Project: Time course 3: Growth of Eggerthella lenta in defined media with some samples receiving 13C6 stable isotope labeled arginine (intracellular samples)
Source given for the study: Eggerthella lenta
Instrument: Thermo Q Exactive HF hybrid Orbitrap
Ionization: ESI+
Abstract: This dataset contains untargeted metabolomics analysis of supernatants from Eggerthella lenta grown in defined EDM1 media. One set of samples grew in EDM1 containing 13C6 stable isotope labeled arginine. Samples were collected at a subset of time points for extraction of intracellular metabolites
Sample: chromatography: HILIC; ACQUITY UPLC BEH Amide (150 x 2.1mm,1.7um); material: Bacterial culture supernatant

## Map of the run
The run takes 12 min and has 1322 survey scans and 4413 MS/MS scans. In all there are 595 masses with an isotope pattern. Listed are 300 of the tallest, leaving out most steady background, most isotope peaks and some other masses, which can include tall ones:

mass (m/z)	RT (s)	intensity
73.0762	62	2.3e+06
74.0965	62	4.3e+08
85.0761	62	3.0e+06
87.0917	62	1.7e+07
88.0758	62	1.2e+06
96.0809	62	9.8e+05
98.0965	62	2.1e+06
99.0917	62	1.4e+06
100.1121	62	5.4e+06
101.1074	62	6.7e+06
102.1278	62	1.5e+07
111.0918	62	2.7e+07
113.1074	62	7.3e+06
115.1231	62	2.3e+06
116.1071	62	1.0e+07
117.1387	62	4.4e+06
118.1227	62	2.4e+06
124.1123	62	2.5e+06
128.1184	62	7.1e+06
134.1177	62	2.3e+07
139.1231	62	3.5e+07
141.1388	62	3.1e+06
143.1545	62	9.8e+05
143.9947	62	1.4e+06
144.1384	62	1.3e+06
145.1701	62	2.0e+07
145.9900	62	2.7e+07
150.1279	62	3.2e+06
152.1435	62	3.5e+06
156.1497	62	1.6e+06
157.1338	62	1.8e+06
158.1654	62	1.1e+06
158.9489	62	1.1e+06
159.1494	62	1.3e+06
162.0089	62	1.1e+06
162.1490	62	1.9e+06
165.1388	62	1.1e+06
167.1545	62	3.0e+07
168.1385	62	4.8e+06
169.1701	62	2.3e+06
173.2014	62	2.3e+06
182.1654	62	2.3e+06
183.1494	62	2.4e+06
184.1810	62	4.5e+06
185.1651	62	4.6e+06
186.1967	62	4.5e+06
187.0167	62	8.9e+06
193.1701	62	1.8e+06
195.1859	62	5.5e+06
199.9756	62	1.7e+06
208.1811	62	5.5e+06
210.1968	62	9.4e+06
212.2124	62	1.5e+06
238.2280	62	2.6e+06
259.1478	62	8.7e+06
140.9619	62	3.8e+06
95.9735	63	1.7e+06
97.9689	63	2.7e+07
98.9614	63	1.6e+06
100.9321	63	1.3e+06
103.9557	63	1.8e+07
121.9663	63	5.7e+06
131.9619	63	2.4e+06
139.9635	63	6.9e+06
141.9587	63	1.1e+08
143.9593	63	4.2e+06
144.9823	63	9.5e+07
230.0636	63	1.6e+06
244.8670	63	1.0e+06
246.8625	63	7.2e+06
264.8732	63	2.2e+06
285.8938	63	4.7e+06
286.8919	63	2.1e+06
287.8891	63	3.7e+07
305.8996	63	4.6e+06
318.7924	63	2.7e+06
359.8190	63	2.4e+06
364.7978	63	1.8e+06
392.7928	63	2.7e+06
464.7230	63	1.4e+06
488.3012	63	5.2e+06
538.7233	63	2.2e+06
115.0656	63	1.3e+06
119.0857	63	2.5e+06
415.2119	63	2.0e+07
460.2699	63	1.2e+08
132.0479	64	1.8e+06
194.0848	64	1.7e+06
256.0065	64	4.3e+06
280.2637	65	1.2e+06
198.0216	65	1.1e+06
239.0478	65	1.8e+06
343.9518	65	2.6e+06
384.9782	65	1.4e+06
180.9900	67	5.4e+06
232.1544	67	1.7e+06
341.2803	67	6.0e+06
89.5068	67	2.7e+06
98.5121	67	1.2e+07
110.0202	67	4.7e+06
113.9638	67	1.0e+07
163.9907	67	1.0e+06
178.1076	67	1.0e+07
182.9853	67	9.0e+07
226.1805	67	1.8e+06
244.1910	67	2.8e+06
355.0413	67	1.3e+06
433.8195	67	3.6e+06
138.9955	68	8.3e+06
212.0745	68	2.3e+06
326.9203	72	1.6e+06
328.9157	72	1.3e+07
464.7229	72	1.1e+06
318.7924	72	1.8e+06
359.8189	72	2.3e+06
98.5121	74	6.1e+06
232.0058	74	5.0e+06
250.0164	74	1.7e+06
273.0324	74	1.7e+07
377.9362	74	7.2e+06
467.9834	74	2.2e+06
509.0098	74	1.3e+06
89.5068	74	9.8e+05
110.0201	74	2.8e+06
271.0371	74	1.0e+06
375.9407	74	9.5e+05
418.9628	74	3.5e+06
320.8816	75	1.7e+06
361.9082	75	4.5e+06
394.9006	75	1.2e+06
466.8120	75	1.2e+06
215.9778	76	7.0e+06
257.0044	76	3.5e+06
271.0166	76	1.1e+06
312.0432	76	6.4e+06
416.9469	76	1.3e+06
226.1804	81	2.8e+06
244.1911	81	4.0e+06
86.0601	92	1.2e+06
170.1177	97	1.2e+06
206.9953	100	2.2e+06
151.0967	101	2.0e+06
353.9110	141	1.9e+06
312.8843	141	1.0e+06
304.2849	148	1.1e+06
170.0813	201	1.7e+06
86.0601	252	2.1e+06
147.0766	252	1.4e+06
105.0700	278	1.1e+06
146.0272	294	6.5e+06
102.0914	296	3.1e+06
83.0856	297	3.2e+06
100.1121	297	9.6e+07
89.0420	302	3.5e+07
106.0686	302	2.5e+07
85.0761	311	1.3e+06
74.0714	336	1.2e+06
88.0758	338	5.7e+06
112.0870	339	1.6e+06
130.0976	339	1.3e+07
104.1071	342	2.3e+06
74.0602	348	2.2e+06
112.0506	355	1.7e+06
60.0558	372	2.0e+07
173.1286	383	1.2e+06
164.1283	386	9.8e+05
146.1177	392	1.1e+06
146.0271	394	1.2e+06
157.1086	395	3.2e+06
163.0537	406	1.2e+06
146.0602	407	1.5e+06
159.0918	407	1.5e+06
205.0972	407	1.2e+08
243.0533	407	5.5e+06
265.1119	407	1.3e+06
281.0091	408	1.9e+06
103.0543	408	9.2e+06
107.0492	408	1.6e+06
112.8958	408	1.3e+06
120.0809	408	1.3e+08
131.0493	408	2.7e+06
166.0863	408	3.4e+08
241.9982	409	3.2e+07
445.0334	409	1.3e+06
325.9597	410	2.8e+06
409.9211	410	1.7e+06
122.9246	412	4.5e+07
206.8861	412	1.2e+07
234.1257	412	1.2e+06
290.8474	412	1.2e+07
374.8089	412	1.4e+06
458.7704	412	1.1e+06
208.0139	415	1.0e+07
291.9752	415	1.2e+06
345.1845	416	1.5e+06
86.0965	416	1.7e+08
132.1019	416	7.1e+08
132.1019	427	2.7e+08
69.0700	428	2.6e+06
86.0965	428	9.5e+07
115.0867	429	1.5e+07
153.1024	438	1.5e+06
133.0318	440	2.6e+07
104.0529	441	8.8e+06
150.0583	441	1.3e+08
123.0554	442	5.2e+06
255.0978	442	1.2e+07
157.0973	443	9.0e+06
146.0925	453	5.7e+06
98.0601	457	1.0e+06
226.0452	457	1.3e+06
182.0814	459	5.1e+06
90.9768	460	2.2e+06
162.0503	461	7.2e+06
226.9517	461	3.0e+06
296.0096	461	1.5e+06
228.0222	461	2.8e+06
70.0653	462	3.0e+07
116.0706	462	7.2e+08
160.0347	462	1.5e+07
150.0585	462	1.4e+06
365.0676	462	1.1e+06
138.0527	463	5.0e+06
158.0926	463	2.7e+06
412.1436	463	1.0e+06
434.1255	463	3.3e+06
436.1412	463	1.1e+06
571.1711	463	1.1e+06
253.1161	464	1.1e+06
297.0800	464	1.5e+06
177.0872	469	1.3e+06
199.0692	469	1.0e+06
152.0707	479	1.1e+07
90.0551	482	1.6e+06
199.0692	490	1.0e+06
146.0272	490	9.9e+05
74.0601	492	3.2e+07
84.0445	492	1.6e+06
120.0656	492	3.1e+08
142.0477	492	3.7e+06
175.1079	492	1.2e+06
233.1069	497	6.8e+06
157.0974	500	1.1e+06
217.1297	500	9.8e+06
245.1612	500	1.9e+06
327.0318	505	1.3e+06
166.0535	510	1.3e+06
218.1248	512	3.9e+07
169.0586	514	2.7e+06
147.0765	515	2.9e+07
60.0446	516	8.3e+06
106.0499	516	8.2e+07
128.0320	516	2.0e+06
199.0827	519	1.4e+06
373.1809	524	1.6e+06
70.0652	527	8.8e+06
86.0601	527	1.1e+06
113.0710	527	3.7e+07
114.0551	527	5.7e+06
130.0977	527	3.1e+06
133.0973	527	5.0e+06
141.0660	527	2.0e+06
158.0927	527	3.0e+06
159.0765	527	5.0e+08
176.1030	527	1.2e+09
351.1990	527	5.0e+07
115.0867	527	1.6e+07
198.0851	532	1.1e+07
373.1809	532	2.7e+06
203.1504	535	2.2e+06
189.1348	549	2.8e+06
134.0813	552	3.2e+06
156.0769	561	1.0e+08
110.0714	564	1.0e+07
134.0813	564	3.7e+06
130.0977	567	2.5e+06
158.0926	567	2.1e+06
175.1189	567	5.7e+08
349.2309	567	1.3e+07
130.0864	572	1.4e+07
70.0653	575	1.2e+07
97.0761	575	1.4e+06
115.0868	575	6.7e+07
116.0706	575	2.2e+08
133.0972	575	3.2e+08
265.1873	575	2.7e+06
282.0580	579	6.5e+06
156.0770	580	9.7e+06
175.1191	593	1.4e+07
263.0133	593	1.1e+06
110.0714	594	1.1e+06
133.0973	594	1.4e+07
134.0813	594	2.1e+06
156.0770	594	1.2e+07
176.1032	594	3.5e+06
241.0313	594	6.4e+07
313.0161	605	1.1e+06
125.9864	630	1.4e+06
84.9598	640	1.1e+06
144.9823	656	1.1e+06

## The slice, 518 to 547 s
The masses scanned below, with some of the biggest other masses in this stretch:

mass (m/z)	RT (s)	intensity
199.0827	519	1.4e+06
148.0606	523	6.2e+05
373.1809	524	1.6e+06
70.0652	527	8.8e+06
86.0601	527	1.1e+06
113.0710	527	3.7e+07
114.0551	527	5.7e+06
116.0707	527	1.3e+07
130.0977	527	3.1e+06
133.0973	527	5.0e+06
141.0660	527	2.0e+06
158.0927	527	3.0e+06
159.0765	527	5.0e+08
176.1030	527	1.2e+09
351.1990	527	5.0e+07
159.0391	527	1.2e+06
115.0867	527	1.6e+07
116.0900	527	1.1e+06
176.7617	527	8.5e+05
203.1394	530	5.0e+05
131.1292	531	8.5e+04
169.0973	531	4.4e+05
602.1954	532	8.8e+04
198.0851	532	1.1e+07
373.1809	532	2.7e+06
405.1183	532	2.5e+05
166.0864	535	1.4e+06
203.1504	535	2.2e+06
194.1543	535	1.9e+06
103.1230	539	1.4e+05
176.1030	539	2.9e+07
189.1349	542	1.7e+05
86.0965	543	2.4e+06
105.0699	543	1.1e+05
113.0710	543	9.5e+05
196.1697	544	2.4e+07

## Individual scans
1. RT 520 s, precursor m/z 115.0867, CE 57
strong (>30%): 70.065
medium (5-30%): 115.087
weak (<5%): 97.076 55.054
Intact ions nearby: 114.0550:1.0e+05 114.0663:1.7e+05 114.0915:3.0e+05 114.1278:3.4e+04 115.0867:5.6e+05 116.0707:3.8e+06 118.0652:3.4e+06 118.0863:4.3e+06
Ion C5H11N2O+, likely [M+H]+ of C5H10N2O; structure open. Class: Carboxylic acids and derivatives.
Structure candidates, most likely first:
3-aminopiperidin-2-one, NC1CCCNC1=O as [M+H]+: 33%
Ornithine, NCCCC(N)C(=O)O as [M+H-H2O]+: 16%
other: 51%
Peaks:
115.087 C5H11N2O+ precursor
70.065 C4H8N+ (CH3NO lost)

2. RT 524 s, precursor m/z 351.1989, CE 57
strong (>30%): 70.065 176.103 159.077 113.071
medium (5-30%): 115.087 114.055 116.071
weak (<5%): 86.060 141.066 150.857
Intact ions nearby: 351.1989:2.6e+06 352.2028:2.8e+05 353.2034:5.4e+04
Composition C12H27N6O6+; not identified further. Class: Carboxylic acids and derivatives.
Peaks:
176.103 C6H14N3O3+
159.077 C6H11N2O3+
116.071 C5H10NO2+
115.087 C5H11N2O+
114.055 C5H8NO2+
113.071 C5H9N2O+
70.065 C4H8N+

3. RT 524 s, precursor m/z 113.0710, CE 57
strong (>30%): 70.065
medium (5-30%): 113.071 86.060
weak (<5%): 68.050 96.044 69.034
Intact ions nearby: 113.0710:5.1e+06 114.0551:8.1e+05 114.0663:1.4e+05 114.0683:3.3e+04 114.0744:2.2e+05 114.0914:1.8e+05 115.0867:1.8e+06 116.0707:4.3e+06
Elutes with scan 2, whose fragments include this mass, so it may be a piece formed before the scan. Without that clue: Composition C5H9N2O+; not identified further. May be an in-source fragment.
Peaks:
113.071 C5H9N2O+ precursor
86.060 C4H8NO+ (HCN lost)
70.065 C4H8N+ (HNCO lost)

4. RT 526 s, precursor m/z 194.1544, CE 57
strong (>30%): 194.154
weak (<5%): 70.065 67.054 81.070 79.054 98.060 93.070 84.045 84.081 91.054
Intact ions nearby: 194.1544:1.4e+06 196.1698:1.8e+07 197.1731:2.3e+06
Ion C12H20NO+, likely [M+H]+ of C12H19NO; structure open.
Structure candidates for C12H19NO [M+H]+, most likely first:
1-azatricyclo[7.3.1.05,13]tridecan-2-one, O=C1CCC2CCCC3CCCN1C32: 15%
4-methyl-9-azatricyclo[7.3.0.03,5]dodecan-8-one, CC1C2CCC(=O)N3CCCC3CC12: 6%
C=CCC1CCCC(=O)N2CCCC12: 5%
other: 74%
Peaks:
194.154 C12H20NO+ precursor
98.060 C5H8NO+ (C7H12 lost)
93.070 C7H9+
91.054 C7H7+
84.081 C5H10N+
84.045 C4H6NO+
81.070 C6H9+
79.054 C6H7+
70.065 C4H8N+
67.054 C5H7+

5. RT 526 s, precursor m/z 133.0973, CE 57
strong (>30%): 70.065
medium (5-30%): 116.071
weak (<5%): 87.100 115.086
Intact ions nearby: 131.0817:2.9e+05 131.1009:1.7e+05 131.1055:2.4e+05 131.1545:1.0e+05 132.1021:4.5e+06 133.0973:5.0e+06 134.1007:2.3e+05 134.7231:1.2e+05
Likely Ornithine, NCCCC(N)C(=O)O (C5H12N2O2, [M+H]+). Class: Carboxylic acids and derivatives.
Structure candidates for C5H12N2O2 [M+H]+, most likely first:
Ornithine, NCCCC(N)C(=O)O: 83%
other: 17%
Peaks:
116.071 C5H10NO2+ (NH3 lost)
70.065 C4H8N+ (CH5NO2 lost)

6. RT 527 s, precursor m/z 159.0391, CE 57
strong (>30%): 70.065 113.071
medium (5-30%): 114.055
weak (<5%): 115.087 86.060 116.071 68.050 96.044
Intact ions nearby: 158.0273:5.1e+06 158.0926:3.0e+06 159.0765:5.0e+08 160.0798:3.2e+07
Unknown. The spectrum may be mixed.

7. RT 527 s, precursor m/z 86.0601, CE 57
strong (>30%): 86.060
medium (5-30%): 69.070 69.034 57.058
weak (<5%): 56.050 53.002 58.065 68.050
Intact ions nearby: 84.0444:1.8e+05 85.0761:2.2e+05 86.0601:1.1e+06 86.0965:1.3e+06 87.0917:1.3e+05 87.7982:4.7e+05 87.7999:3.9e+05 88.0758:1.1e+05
Ion C4H8NO+, likely [M+H]+ of C4H7NO; structure open. The spectrum may be mixed.
Structure candidates, most likely first:
2-Pyrrolidinone, OC1=NCCC1 as [M+H]+: 12%
gamma-Aminobutyric acid, NCCCC(=O)O as [M+H-H2O]+: 4%
other: 84%
Peaks:
86.060 C4H8NO+ precursor
69.034 C4H5O+ (NH3 lost)
68.050 C4H6N+ (H2O lost)
58.065 C3H8N+ (CO lost)
56.050 C3H6N+ (CH2O lost)

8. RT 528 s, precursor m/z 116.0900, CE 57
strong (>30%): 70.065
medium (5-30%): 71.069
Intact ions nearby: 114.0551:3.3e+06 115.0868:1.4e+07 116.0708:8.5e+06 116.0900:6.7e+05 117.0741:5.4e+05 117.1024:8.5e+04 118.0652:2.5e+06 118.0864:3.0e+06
Composition C5H11N2O+; not identified further. Class: Carboxylic acids and derivatives. What was isolated is the M+1 isotope of that ion. The spectrum may be mixed.

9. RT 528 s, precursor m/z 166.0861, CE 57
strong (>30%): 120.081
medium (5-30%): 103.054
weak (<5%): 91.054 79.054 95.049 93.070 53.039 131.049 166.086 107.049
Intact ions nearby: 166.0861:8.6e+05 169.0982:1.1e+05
[M+H]+ of Phenylalanine (C9H11NO2); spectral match. NC(Cc1ccccc1)C(=O)O. Belongs to Organic acids and derivatives / Carboxylic acids and derivatives.
Peaks:
166.086 C9H12NO2+ precursor
120.081 C8H10N+ (CH2O2 lost)
107.049 C7H7O+ (C2H5NO lost)
103.054 C8H7+ (CH5NO2 lost)
95.049 C6H7O+ (C3H5NO lost)
93.070 C7H9+ (C2H3NO2 lost)
91.054 C7H7+ (C2H5NO2 lost)
79.054 C6H7+ (C3H5NO2 lost)
53.039 C4H5+

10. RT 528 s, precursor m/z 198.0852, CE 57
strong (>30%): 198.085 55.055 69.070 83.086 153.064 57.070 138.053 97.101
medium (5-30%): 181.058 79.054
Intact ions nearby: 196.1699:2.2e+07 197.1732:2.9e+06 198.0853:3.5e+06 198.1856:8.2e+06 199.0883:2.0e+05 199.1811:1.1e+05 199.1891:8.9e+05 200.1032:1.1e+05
Likely Citrulline, NC(=O)NCCCC(N)C(=O)O (C6H13N3O3, [M+Na]+). Class: Carboxylic acids and derivatives. The spectrum may be mixed.
Structure candidates for C6H13N3O3 [M+Na]+, most likely first:
Citrulline, NC(=O)NCCCC(N)C(=O)O: 86%
other: 14%
Peaks:
198.085 C6H13N3NaO3+ precursor
181.058 C6H10N2NaO3+ (NH3 lost)
153.064 C5H10N2NaO2+ (CH3NO lost)
138.053 C5H9NNaO2+ (CH4N2O lost)
69.070 C5H9+
57.070 C4H9+
55.055 C4H7+

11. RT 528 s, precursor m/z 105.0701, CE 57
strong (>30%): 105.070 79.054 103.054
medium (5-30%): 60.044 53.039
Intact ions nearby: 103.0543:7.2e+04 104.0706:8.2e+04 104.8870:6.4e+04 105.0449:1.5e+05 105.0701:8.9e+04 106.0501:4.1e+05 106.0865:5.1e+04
Composition C8H9+; not identified further.
Structure candidates for C8H10O [M+H-H2O]+, most likely first:
2-Phenylethanol, OCCc1ccccc1: 17%
4-Methylbenzyl alcohol, Cc1ccc(CO)cc1: 7%
3-methylbenzyl alcohol, Cc1cccc(CO)c1: 4%
1-Phenylethanol, CC(O)c1ccccc1: 4%
other: 68%
Peaks:
105.070 C8H9+ precursor
79.054 C6H7+ (C2H2 lost)
53.039 C4H5+ (C4H4 lost)

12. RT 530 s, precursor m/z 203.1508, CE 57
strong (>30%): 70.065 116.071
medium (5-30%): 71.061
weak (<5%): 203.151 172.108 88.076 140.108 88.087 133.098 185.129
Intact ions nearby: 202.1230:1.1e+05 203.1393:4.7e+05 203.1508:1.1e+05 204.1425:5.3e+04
[M+H]+ of Symmetric dimethylarginine (C8H18N4O2); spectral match. CN=C(NC)NCCCC(N)C(=O)O. Belongs to Organic acids and derivatives > Carboxylic acids and derivatives.
Peaks:
203.151 C8H19N4O2+ precursor
172.108 C7H14N3O2+ (CH5N lost)
133.098 C5H13N2O2+ from *NCCCC(N)C(=O)O
116.071 C5H10NO2+ from *CCCC(N)C(=O)O
88.087 C3H10N3+
71.061 C3H7N2+
70.065 C4H8N+

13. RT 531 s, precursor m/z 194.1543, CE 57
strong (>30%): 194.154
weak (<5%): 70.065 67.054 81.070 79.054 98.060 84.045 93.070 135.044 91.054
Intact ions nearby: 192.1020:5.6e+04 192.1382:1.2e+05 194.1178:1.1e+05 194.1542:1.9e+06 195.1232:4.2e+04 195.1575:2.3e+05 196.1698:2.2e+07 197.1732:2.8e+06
Ion C12H20NO+, likely [M+H]+ of C12H19NO; structure open.
Structure candidates for C12H19NO [M+H]+, most likely first:
1-azatricyclo[7.3.1.05,13]tridecan-2-one, O=C1CCC2CCCC3CCCN1C32: 15%
4-methyl-9-azatricyclo[7.3.0.03,5]dodecan-8-one, CC1C2CCC(=O)N3CCCC3CC12: 6%
C=CCC1CCCC(=O)N2CCCC12: 5%
other: 74%
Peaks:
194.154 C12H20NO+ precursor
98.060 C5H8NO+ (C7H12 lost)
93.070 C7H9+
91.054 C7H7+
84.045 C4H6NO+
81.070 C6H9+
79.054 C6H7+
70.065 C4H8N+
67.054 C5H7+

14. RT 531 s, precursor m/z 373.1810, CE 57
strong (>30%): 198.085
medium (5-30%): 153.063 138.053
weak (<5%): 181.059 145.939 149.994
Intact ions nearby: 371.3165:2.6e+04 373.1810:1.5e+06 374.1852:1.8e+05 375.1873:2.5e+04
Elutes with scan 10, and the two masses fit one molecule, C6H13N3O3, as [M+Na]+ there and [2M+Na]+ here. The ion is then C12H26N6NaO6+.
Peaks:
198.085 C6H13N3NaO3+
153.063 C5H10N2NaO2+
138.053 C5H9NNaO2+

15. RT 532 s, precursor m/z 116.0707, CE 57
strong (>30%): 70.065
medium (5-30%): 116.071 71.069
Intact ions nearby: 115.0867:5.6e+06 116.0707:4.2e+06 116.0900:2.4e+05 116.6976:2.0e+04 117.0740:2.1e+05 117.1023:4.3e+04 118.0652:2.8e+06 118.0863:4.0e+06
Composition C5H10NO2+; not identified further. Class: Carboxylic acids and derivatives. May be an in-source fragment.
Peaks:
116.071 C5H10NO2+ precursor
70.065 C4H8N+ (CH2O2 lost)

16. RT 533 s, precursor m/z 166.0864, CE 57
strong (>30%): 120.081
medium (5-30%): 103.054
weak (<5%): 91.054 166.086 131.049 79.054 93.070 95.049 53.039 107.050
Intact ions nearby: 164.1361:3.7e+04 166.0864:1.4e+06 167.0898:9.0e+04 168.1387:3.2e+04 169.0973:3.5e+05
Putatively Phenylalanine (C9H11NO2, [M+H]+): NC(Cc1ccccc1)C(=O)O. Class: Carboxylic acids and derivatives.
Peaks:
166.086 C9H12NO2+ precursor
131.049 C9H7O+ (H2O + NH3 lost)
120.081 C8H10N+ (CH2O2 lost)
107.050 C7H7O+ (C2H5NO lost)
103.054 C8H7+ (CH5NO2 lost)
93.070 C7H9+ (C2H3NO2 lost)
91.054 C7H7+ (C2H5NO2 lost)
79.054 C6H7+ (C3H5NO2 lost)

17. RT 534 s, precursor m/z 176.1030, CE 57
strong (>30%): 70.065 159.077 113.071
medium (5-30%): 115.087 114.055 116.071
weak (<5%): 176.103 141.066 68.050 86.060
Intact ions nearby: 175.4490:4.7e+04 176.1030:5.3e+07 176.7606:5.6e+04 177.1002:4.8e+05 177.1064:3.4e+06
Putatively Citrulline (C6H13N3O3, [M+H]+): NC(=O)NCCCC(N)C(=O)O. Class: Carboxylic acids and derivatives.
Peaks:
176.103 C6H14N3O3+ precursor
159.077 C6H11N2O3+ (NH3 lost)
116.071 C5H10NO2+ from *CCCC(N)C(=O)O
115.087 C5H11N2O+ (CH3NO2 lost)
114.055 C5H8NO2+ (CH6N2O lost)
113.071 C5H9N2O+ (CH5NO2 lost)
70.065 C4H8N+

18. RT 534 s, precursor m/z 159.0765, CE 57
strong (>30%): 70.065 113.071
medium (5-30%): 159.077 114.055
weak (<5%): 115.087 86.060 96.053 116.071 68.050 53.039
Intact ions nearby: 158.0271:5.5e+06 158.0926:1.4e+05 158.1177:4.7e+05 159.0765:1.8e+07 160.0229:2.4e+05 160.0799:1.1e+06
Comes out with scan 17, and together they fit one molecule, C6H13N3O3, as [M+H]+ there and [M+H-NH3]+ here. That would make the ion C6H11N2O3+.
Peaks:
159.077 C6H11N2O3+ precursor
116.071 C5H10NO2+ (HNCO lost)
115.087 C5H11N2O+ (CO2 lost)
114.055 C5H8NO2+ (CH3NO lost)
113.071 C5H9N2O+ (CH2O2 lost)
86.060 C4H8NO+ (C2H3NO2 lost)
70.065 C4H8N+ (C2H3NO3 lost)
68.050 C4H6N+ (C2H5NO3 lost)
53.039 C4H5+

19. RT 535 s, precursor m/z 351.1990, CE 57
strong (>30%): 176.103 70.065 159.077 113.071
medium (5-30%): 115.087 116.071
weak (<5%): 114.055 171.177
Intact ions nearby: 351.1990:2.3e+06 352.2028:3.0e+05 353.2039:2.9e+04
Appears at about the same time as scan 17, and the two masses fit one molecule, C6H13N3O3, as [M+H]+ there and [2M+H]+ here. That would make the ion C12H27N6O6+.
Peaks:
176.103 C6H14N3O3+
159.077 C6H11N2O3+
116.071 C5H10NO2+
115.087 C5H11N2O+
114.055 C5H8NO2+
113.071 C5H9N2O+
70.065 C4H8N+

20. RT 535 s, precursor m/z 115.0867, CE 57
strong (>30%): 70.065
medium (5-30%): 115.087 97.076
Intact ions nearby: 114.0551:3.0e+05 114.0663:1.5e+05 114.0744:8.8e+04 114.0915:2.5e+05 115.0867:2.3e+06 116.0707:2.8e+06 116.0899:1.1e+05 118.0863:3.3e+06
Comes out with scan 17, whose fragments include this mass, so it may be a piece formed before the scan. From this scan alone: Composition C5H11N2O+; not identified further. Class: Carboxylic acids and derivatives. May be an in-source fragment.
Peaks:
115.087 C5H11N2O+ precursor
97.076 C5H9N2+ (H2O lost)
70.065 C4H8N+ (CH3NO lost)

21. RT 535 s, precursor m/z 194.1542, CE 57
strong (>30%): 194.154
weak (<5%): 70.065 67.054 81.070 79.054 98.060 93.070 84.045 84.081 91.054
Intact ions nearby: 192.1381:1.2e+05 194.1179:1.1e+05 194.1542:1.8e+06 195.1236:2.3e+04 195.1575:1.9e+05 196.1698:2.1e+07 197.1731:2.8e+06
Ion C12H20NO+, likely [M+H]+ of C12H19NO; structure open.
Structure candidates for C12H19NO [M+H]+, most likely first:
1-azatricyclo[7.3.1.05,13]tridecan-2-one, O=C1CCC2CCCC3CCCN1C32: 15%
4-methyl-9-azatricyclo[7.3.0.03,5]dodecan-8-one, CC1C2CCC(=O)N3CCCC3CC12: 6%
C=CCC1CCCC(=O)N2CCCC12: 5%
other: 74%
Peaks:
194.154 C12H20NO+ precursor
98.060 C5H8NO+ (C7H12 lost)
93.070 C7H9+
91.054 C7H7+
84.081 C5H10N+
84.045 C4H6NO+
81.070 C6H9+
79.054 C6H7+
70.065 C4H8N+
67.054 C5H7+

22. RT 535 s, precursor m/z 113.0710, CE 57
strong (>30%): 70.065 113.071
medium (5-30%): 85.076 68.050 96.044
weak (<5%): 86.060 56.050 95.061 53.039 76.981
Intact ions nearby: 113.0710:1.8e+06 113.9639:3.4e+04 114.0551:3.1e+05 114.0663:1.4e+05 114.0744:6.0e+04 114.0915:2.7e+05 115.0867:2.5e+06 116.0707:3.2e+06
Comes out with scan 17, which has this ion among its fragments, so it may be a piece broken off in the ion source. Without that clue: Composition C5H9N2O+; not identified further.
Peaks:
113.071 C5H9N2O+ precursor
96.044 C5H6NO+ (NH3 lost)
86.060 C4H8NO+ (HCN lost)
85.076 C4H9N2+ (CO lost)
70.065 C4H8N+ (HNCO lost)
68.050 C4H6N+ (CH3NO lost)
56.050 C3H6N+ (C2H3NO lost)

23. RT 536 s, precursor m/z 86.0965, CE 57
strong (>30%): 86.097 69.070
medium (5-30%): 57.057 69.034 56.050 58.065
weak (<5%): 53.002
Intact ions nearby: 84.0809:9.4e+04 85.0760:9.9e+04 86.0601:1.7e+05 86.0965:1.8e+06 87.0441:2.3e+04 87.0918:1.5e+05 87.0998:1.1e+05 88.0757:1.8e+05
Composition C5H12N+; not identified further. May be an in-source fragment.
Peaks:
86.097 C5H12N+ precursor
69.070 C5H9+ (NH3 lost)
58.065 C3H8N+ (C2H4 lost)
56.050 C3H6N+ (C2H6 lost)

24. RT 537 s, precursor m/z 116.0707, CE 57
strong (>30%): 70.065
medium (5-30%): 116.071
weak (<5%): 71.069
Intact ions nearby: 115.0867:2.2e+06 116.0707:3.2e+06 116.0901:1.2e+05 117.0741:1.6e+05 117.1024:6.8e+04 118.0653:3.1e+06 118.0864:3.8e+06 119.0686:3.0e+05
Composition C5H10NO2+; not identified further. Class: Carboxylic acids and derivatives. May be an in-source fragment.
Peaks:
116.071 C5H10NO2+ precursor
70.065 C4H8N+ (CH2O2 lost)

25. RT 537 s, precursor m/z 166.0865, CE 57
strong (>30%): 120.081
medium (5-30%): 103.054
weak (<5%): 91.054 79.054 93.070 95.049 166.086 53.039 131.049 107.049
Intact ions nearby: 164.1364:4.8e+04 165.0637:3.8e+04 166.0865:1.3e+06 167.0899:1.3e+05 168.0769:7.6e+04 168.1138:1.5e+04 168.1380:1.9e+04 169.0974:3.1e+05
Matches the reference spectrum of Phenylalanine. Formula C9H11NO2, ion [M+H]+, structure NC(Cc1ccccc1)C(=O)O. Class: Organic acids and derivatives / Carboxylic acids and derivatives.
Peaks:
166.086 C9H12NO2+ precursor
120.081 C8H10N+ (CH2O2 lost)
107.049 C7H7O+ (C2H5NO lost)
103.054 C8H7+ (CH5NO2 lost)
95.049 C6H7O+ (C3H5NO lost)
93.070 C7H9+ (C2H3NO2 lost)
91.054 C7H7+ (C2H5NO2 lost)
79.054 C6H7+ (C3H5NO2 lost)
53.039 C4H5+

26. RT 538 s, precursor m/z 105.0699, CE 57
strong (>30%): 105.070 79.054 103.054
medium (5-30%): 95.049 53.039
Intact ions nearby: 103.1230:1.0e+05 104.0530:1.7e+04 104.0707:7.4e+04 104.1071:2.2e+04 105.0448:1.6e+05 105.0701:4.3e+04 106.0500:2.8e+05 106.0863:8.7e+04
Composition C8H9+; not identified further.
Peaks:
105.070 C8H9+ precursor
79.054 C6H7+ (C2H2 lost)
53.039 C4H5+ (C4H4 lost)

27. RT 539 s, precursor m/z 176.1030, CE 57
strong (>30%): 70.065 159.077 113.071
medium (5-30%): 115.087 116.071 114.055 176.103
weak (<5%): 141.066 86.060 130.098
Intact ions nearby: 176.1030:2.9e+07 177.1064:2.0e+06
Level 2: Citrulline | C6H13N3O3 | [M+H]+ | C(CCNC(N)=O)C(N)C(=O)O. (Organic acids and derivatives > Carboxylic acids and derivatives).
Peaks:
176.103 C6H14N3O3+ precursor
159.077 C6H11N2O3+ (NH3 lost)
116.071 C5H10NO2+ from *CCCC(N)C(=O)O
115.087 C5H11N2O+ (CH3NO2 lost)
114.055 C5H8NO2+ (CH6N2O lost)
113.071 C5H9N2O+ (CH5NO2 lost)
70.065 C4H8N+

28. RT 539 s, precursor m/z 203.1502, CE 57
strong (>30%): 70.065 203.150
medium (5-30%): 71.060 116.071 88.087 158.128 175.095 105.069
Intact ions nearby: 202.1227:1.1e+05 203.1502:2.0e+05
[M+H]+ of C8H18N4O2: Symmetric dimethylarginine, CN=C(NC)NCCCC(N)C(=O)O. Class: Carboxylic acids and derivatives.
Structure candidates for C8H18N4O2 [M+H]+, most likely first:
Symmetric dimethylarginine, CN=C(NC)NCCCC(N)C(=O)O: 92%
other: 8%
Peaks:
203.150 C8H19N4O2+ precursor
158.128 C7H16N3O+ (CH3NO lost)
116.071 C5H10NO2+ from *CCCC(N)C(=O)O
88.087 C3H10N3+
71.060 C3H7N2+
70.065 C4H8N+

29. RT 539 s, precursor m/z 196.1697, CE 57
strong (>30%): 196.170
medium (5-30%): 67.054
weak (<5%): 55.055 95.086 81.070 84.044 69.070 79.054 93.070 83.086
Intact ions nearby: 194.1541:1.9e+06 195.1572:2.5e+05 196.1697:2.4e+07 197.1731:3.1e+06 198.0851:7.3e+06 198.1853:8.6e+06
Ion C12H22NO+, likely [M+H]+ of C12H21NO; structure open.
Structure candidates for C12H21NO [M+H]+, most likely first:
5-[(E)-oct-1-enyl]pyrrolidin-2-one, CCCCCCC=CC1CCC(=O)N1: 16%
other: 84%
Peaks:
196.170 C12H22NO+ precursor
95.086 C7H11+
93.070 C7H9+
84.044 C4H6NO+
83.086 C6H11+
81.070 C6H9+
79.054 C6H7+
69.070 C5H9+
67.054 C5H7+
55.055 C4H7+

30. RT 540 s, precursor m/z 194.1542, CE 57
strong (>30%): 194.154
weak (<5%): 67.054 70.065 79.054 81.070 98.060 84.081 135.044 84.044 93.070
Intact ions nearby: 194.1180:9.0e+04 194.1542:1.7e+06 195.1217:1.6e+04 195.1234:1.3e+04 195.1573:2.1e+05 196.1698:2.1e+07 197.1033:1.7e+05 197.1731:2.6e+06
Ion C12H20NO+, likely [M+H]+ of C12H19NO; structure open.
Structure candidates for C12H19NO [M+H]+, most likely first:
1-azatricyclo[7.3.1.05,13]tridecan-2-one, O=C1CCC2CCCC3CCCN1C32: 15%
4-methyl-9-azatricyclo[7.3.0.03,5]dodecan-8-one, CC1C2CCC(=O)N3CCCC3CC12: 6%
C=CCC1CCCC(=O)N2CCCC12: 5%
other: 74%
Peaks:
194.154 C12H20NO+ precursor
98.060 C5H8NO+ (C7H12 lost)
93.070 C7H9+
84.081 C5H10N+
84.044 C4H6NO+
81.070 C6H9+
79.054 C6H7+
70.065 C4H8N+
67.054 C5H7+

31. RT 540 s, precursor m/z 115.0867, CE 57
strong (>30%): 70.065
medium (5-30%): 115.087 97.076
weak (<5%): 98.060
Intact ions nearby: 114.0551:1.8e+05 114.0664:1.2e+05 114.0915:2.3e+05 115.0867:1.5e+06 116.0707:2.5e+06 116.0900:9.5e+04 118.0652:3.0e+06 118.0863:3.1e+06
Comes out with scan 17, whose fragments include this mass, so it may be a piece formed before the scan. Without that clue: Composition C5H11N2O+; not identified further. Class: Carboxylic acids and derivatives. May be an in-source fragment.
Peaks:
115.087 C5H11N2O+ precursor
97.076 C5H9N2+ (H2O lost)
70.065 C4H8N+ (CH3NO lost)

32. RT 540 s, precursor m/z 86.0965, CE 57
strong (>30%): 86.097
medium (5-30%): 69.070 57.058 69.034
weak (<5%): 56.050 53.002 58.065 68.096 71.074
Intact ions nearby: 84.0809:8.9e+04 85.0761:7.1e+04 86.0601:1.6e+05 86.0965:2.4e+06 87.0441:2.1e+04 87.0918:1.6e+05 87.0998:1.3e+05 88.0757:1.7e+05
Composition C5H12N+; not identified further. May be an in-source fragment.
Peaks:
86.097 C5H12N+ precursor
69.070 C5H9+ (NH3 lost)
58.065 C3H8N+ (C2H4 lost)
56.050 C3H6N+ (C2H6 lost)

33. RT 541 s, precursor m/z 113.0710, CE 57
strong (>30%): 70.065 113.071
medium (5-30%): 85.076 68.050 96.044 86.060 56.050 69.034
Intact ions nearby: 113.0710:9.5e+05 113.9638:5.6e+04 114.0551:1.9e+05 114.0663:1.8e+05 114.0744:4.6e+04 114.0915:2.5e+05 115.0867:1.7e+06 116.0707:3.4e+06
Composition C5H9N2O+; not identified further.
Peaks:
113.071 C5H9N2O+ precursor
96.044 C5H6NO+ (NH3 lost)
86.060 C4H8NO+ (HCN lost)
85.076 C4H9N2+ (CO lost)
70.065 C4H8N+ (HNCO lost)
69.034 C4H5O+ (CH4N2 lost)
68.050 C4H6N+ (CH3NO lost)
56.050 C3H6N+ (C2H3NO lost)

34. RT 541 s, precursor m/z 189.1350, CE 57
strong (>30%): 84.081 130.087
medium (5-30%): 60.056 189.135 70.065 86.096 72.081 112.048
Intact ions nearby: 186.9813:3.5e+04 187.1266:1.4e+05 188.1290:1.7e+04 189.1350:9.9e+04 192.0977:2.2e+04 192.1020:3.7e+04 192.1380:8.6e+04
Composition C7H17N4O2+; not identified further. Class: Carboxylic acids and derivatives.
Peaks:
189.135 C7H17N4O2+ precursor
130.087 C6H12NO2+ (CH5N3 lost)
86.096 C5H12N+
84.081 C5H10N+
72.081 C4H10N+
70.065 C4H8N+

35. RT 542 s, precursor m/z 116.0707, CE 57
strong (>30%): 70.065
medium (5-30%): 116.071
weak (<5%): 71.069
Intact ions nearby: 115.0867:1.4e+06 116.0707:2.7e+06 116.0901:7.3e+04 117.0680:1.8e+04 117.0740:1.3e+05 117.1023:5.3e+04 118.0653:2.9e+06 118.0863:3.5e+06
Composition C5H10NO2+; not identified further. Class: Carboxylic acids and derivatives. May be an in-source fragment.
Peaks:
116.071 C5H10NO2+ precursor
70.065 C4H8N+ (CH2O2 lost)

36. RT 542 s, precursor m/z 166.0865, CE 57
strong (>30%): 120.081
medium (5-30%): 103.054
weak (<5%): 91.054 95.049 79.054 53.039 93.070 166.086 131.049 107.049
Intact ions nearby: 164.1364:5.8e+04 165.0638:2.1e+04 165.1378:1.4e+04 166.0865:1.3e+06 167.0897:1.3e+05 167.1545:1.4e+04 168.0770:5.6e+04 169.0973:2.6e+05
[M+H]+ of Phenylalanine (C9H11NO2); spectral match. NC(Cc1ccccc1)C(=O)O. (Organic acids and derivatives > Carboxylic acids and derivatives).
Peaks:
166.086 C9H12NO2+ precursor
120.081 C8H10N+ (CH2O2 lost)
107.049 C7H7O+ (C2H5NO lost)
103.054 C8H7+ (CH5NO2 lost)
95.049 C6H7O+ (C3H5NO lost)
93.070 C7H9+ (C2H3NO2 lost)
91.054 C7H7+ (C2H5NO2 lost)
79.054 C6H7+ (C3H5NO2 lost)
53.039 C4H5+

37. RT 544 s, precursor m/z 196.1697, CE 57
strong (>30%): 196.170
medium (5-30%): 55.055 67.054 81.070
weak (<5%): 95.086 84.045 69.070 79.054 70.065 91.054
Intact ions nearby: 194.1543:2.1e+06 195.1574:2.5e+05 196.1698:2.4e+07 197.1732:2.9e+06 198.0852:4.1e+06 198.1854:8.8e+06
Ion C12H22NO+, likely [M+H]+ of C12H21NO; structure open.
Structure candidates for C12H21NO [M+H]+, most likely first:
5-[(E)-oct-1-enyl]pyrrolidin-2-one, CCCCCCC=CC1CCC(=O)N1: 17%
other: 83%
Peaks:
196.170 C12H22NO+ precursor
95.086 C7H11+
91.054 C7H7+
84.045 C4H6NO+
81.070 C6H9+
79.054 C6H7+
70.065 C4H8N+
69.070 C5H9+
67.054 C5H7+
55.055 C4H7+

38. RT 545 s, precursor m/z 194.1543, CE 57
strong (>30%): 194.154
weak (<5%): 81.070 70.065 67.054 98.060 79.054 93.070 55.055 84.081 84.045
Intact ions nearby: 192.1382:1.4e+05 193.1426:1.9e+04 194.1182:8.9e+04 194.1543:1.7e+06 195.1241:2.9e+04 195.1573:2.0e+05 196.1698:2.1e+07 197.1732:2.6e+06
Ion C12H20NO+, likely [M+H]+ of C12H19NO; structure open.
Structure candidates for C12H19NO [M+H]+, most likely first:
1-azatricyclo[7.3.1.05,13]tridecan-2-one, O=C1CCC2CCCC3CCCN1C32: 15%
4-methyl-9-azatricyclo[7.3.0.03,5]dodecan-8-one, CC1C2CCC(=O)N3CCCC3CC12: 6%
C=CCC1CCCC(=O)N2CCCC12: 5%
other: 74%
Peaks:
194.154 C12H20NO+ precursor
98.060 C5H8NO+ (C7H12 lost)
93.070 C7H9+
84.081 C5H10N+
84.045 C4H6NO+
81.070 C6H9+
79.054 C6H7+
70.065 C4H8N+
67.054 C5H7+
55.055 C4H7+

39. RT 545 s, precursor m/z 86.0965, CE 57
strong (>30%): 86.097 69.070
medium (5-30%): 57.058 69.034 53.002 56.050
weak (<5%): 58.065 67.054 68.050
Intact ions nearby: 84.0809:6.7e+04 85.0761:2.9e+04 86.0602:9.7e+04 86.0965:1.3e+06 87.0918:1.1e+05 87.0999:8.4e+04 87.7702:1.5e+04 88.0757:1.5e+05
Composition C5H12N+; not identified further. May be an in-source fragment.
Peaks:
86.097 C5H12N+ precursor
69.070 C5H9+ (NH3 lost)
58.065 C3H8N+ (C2H4 lost)
56.050 C3H6N+ (C2H6 lost)

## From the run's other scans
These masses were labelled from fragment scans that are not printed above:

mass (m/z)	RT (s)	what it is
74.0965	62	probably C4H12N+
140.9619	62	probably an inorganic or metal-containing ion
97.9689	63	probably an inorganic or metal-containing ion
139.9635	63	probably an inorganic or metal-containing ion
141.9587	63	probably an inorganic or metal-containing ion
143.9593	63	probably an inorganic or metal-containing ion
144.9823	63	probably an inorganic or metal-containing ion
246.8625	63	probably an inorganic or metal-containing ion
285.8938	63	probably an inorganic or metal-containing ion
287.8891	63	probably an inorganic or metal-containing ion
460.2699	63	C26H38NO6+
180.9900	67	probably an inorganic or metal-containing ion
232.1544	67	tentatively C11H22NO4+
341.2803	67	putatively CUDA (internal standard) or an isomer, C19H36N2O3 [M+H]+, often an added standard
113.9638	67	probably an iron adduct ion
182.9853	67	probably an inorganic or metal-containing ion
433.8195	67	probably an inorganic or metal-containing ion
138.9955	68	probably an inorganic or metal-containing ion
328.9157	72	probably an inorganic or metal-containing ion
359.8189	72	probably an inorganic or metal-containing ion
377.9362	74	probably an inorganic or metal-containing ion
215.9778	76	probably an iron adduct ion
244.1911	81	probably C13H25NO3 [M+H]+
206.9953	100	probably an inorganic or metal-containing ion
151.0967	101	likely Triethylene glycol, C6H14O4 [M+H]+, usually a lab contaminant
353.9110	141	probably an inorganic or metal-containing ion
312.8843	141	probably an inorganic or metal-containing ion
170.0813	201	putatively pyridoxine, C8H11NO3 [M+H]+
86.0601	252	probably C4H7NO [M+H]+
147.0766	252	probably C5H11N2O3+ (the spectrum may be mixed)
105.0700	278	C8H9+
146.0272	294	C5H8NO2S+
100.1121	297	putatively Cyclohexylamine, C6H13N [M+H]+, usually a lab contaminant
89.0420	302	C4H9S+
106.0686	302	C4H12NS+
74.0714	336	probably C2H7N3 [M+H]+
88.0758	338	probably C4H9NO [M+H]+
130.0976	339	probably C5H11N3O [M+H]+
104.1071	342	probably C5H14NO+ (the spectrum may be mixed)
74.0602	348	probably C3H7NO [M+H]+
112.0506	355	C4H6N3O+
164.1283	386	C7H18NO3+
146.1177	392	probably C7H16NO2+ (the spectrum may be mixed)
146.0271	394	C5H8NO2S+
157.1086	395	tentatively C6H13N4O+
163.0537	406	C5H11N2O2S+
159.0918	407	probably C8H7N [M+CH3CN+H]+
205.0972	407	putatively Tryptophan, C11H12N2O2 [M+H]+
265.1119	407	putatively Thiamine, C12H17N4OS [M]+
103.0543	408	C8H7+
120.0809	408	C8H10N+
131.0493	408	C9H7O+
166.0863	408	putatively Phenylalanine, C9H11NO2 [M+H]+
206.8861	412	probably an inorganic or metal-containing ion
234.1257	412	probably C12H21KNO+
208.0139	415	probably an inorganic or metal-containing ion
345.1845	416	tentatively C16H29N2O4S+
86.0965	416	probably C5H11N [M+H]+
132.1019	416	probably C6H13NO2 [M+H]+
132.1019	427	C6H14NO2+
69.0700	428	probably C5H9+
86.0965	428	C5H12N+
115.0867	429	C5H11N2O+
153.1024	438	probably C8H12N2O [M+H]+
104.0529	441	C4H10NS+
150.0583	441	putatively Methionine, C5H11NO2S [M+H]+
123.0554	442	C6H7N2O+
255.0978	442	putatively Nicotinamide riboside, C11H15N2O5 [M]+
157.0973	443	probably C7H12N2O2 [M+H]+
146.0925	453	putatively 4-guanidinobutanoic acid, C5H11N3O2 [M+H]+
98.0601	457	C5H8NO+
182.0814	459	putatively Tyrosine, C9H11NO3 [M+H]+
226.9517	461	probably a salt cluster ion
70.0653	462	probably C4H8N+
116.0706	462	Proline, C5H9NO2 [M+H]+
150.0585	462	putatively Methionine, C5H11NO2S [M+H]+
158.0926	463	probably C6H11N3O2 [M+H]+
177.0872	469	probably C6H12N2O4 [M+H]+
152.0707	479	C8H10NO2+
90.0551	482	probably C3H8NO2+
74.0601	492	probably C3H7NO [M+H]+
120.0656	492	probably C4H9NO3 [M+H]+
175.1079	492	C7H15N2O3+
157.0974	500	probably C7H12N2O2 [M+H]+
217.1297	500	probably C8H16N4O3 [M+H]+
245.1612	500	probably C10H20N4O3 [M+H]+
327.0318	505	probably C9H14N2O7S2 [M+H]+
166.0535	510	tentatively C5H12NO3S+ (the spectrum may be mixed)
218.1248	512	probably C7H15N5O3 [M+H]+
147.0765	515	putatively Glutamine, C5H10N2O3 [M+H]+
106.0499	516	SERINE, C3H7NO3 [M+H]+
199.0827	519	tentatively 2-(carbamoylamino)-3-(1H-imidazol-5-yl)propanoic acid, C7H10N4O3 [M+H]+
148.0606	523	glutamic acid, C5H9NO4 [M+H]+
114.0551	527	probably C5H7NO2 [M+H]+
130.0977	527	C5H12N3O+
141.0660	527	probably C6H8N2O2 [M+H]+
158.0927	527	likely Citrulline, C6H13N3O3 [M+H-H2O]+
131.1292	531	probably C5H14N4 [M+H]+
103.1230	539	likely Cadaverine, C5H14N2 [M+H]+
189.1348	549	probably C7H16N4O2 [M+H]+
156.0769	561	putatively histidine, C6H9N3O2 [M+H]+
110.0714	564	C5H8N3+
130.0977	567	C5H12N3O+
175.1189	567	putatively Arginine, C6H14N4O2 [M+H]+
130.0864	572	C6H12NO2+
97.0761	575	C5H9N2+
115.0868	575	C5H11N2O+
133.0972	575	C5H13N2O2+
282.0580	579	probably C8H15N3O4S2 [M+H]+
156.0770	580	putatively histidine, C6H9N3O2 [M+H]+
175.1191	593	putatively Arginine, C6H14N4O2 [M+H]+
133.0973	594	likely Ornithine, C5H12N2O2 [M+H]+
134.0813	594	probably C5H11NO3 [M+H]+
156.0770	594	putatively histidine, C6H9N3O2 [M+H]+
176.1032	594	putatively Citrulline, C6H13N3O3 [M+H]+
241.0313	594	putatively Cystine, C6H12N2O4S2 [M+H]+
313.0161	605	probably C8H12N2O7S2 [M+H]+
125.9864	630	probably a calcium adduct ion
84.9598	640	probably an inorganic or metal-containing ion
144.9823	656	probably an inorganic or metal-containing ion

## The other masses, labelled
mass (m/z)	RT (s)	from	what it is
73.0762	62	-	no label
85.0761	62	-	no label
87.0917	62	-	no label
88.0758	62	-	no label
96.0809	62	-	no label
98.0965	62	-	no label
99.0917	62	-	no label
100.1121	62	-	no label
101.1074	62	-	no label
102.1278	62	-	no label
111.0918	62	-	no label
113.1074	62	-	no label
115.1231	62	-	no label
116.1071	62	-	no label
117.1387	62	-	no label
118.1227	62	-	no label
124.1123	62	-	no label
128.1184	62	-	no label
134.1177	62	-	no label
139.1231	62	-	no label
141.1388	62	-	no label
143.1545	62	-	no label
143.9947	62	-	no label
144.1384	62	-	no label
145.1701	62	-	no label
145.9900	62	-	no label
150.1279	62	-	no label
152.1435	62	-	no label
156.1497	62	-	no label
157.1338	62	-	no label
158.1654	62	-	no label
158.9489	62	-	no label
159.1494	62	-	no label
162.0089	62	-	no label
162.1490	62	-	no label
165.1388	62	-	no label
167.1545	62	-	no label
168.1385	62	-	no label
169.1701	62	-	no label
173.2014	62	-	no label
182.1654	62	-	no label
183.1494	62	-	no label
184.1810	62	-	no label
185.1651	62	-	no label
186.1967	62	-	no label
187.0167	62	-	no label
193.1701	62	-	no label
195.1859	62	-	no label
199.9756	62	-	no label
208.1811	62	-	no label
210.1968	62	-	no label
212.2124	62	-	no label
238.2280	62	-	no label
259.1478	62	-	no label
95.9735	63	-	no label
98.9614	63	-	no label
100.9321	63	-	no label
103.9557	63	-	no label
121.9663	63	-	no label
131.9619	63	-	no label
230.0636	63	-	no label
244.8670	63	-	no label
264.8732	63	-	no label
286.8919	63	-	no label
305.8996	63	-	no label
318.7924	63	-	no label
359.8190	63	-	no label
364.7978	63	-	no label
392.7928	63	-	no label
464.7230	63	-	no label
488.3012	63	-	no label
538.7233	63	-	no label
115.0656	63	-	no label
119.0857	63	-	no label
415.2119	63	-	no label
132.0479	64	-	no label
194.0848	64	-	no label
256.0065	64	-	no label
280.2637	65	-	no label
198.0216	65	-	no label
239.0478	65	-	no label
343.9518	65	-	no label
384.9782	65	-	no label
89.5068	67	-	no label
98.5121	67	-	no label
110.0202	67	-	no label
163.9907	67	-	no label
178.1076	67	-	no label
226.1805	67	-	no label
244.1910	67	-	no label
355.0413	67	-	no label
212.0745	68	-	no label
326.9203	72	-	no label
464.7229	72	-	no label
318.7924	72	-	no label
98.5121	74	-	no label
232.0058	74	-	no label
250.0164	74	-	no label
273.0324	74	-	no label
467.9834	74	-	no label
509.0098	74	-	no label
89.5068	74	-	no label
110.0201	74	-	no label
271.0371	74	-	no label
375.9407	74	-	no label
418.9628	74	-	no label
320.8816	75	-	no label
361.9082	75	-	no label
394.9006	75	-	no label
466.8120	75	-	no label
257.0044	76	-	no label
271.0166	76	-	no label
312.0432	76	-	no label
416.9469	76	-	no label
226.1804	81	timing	probably [M+H-H2O]+ of the molecule that gives 244.1911 (C13H25NO3)
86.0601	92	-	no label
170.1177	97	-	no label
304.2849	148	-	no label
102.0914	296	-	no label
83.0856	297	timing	probably [M+H-NH3]+ of the molecule that gives 100.1121 (putatively Cyclohexylamine), usually a lab contaminant
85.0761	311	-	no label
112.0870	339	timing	probably [M+H-H2O]+ of the molecule that gives 130.0976 (C5H11N3O)
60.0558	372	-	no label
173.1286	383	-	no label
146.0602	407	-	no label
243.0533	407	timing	probably [M+K]+ of the molecule that gives 205.0972 (putatively Tryptophan)
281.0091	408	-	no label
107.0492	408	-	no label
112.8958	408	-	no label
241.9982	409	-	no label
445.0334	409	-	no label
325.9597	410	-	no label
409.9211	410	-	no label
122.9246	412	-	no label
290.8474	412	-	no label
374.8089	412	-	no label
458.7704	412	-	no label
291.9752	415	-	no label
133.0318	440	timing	probably [M+H-NH3]+ of the molecule that gives 150.0583 (putatively Methionine)
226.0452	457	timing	probably [M+2Na-H]+ of the molecule that gives 182.0814 (putatively Tyrosine)
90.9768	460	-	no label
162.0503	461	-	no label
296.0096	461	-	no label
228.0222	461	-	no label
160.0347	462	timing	probably [M+2Na-H]+ of the molecule that gives 116.0706 (Proline)
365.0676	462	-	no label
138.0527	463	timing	probably [M+Na]+ of the molecule that gives 116.0706 (Proline)
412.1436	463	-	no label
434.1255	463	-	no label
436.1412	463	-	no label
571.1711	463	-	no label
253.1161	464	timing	probably [2M+Na]+ of the molecule that gives 116.0706 (Proline)
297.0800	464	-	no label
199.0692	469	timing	probably [M+Na]+ of the molecule that gives 177.0872 (C6H12N2O4)
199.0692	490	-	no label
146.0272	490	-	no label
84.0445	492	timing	probably [M+H-2H2O]+ of the molecule that gives 120.0656 (C4H9NO3)
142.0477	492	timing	probably [M+Na]+ of the molecule that gives 120.0656 (C4H9NO3)
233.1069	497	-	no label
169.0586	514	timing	probably [M+Na]+ of the molecule that gives 147.0765 (putatively Glutamine)
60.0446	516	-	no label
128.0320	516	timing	probably [M+Na]+ of the molecule that gives 106.0499 (SERINE)
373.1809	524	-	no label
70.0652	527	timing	probably an in-source fragment of the molecule that gives 176.1030 (putatively Citrulline)
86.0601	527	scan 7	probably C4H7NO [M+H]+ (the spectrum may be mixed)
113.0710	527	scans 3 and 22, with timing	C5H9N2O+, probably an in-source fragment of the molecule that gives 176.1030 (putatively Citrulline)
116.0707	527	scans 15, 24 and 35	C5H10NO2+
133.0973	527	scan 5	likely Ornithine, C5H12N2O2 [M+H]+
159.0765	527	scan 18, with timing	probably [M+H-NH3]+ of the molecule that gives 176.1030 (putatively Citrulline)
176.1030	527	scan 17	putatively Citrulline, C6H13N3O3 [M+H]+
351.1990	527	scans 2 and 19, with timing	probably [2M+H]+ of the molecule that gives 176.1030 (putatively Citrulline)
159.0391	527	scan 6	no label
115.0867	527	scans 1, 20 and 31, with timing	C5H11N2O+, probably an in-source fragment of the molecule that gives 176.1030 (putatively Citrulline)
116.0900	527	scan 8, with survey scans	probably an isotope peak of 115.0867
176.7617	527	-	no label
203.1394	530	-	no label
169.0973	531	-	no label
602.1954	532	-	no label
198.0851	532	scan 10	likely Citrulline, C6H13N3O3 [M+Na]+ (the spectrum may be mixed)
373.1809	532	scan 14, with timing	probably [2M+Na]+ of the molecule that gives 198.0851 (likely Citrulline)
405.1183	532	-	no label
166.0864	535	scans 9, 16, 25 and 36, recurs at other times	putatively Phenylalanine, C9H11NO2 [M+H]+ (perhaps background, or a peak's tail)
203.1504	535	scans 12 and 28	putatively Symmetric dimethylarginine, C8H18N4O2 [M+H]+
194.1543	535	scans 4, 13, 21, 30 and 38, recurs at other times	probably C12H19NO [M+H]+ (perhaps background, or a peak's tail)
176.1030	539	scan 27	putatively Citrulline, C6H13N3O3 [M+H]+
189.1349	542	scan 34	C7H17N4O2+
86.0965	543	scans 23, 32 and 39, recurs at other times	C5H12N+ (perhaps background, or a peak's tail)
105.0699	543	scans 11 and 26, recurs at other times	C8H9+ (perhaps background, or a peak's tail)
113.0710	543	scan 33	C5H9N2O+
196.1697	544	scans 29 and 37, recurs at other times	probably C12H21NO [M+H]+ (perhaps background, or a peak's tail)
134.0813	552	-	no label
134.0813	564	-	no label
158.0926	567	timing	probably [M+H-NH3]+ of the molecule that gives 175.1189 (putatively Arginine)
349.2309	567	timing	probably [2M+H]+ of the molecule that gives 175.1189 (putatively Arginine)
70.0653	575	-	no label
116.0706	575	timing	probably [M+H-NH3]+ of the molecule that gives 133.0972 (C5H12N2O2)
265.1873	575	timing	probably [2M+H]+ of the molecule that gives 133.0972 (C5H12N2O2)
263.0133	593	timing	probably [M+Na]+ of the molecule that gives 241.0313 (putatively Cystine)
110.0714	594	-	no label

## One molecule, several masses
- At 81 s, 2 masses probably come from one molecule, C13H25NO3: 244.1911 [M+H]+ and 226.1804 [M+H-H2O]+.
- At 297 s, 2 masses probably come from one molecule, putatively Cyclohexylamine (C6H13N), usually a lab contaminant: 100.1121 [M+H]+ and 83.0856 [M+H-NH3]+.
- At 339 s, 2 masses probably come from one molecule, C5H11N3O: 130.0976 [M+H]+ and 112.0870 [M+H-H2O]+.
- At 407 s, 2 masses probably come from one molecule, putatively Tryptophan (C11H12N2O2): 205.0972 [M+H]+ and 243.0533 [M+K]+.
- At 441 s, 2 masses probably come from one molecule, putatively Methionine (C5H11NO2S): 150.0583 [M+H]+ and 133.0318 [M+H-NH3]+.
- At 459 s, 2 masses probably come from one molecule, putatively Tyrosine (C9H11NO3): 182.0814 [M+H]+ and 226.0452 [M+2Na-H]+.
- At 462 s, 4 masses probably come from one molecule, Proline (C5H9NO2): 116.0706 [M+H]+, 138.0527 [M+Na]+, 160.0347 [M+2Na-H]+ and 253.1161 [2M+Na]+.
- At 469 s, 2 masses probably come from one molecule, C6H12N2O4: 177.0872 [M+H]+ and 199.0692 [M+Na]+.
- At 492 s, 3 masses probably come from one molecule, C4H9NO3: 120.0656 [M+H]+, 142.0477 [M+Na]+ and 84.0445 [M+H-2H2O]+.
- At 515 s, 2 masses probably come from one molecule, putatively Glutamine (C5H10N2O3): 147.0765 [M+H]+ and 169.0586 [M+Na]+.
- At 516 s, 2 masses probably come from one molecule, SERINE (C3H7NO3): 106.0499 [M+H]+ and 128.0320 [M+Na]+.
- At 527 s, 6 masses probably come from one molecule, putatively Citrulline (C6H13N3O3): 176.1030 [M+H]+, 351.1990 [2M+H]+, 159.0765 [M+H-NH3]+, 70.0652 fragment, 113.0710 fragment and 115.0867 fragment.
- At 532 s, 2 masses probably come from one molecule, likely Citrulline (C6H13N3O3): 198.0851 [M+Na]+ and 373.1809 [2M+Na]+.
- At 567 s, 3 masses probably come from one molecule, putatively Arginine (C6H14N4O2): 175.1189 [M+H]+, 349.2309 [2M+H]+ and 158.0926 [M+H-NH3]+.
- At 575 s, 3 masses probably come from one molecule, C5H12N2O2: 133.0972 [M+H]+, 265.1873 [2M+H]+ and 116.0706 [M+H-NH3]+.
- At 594 s, 2 masses probably come from one molecule, putatively Cystine (C6H12N2O4S2): 241.0313 [M+H]+ and 263.0133 [M+Na]+.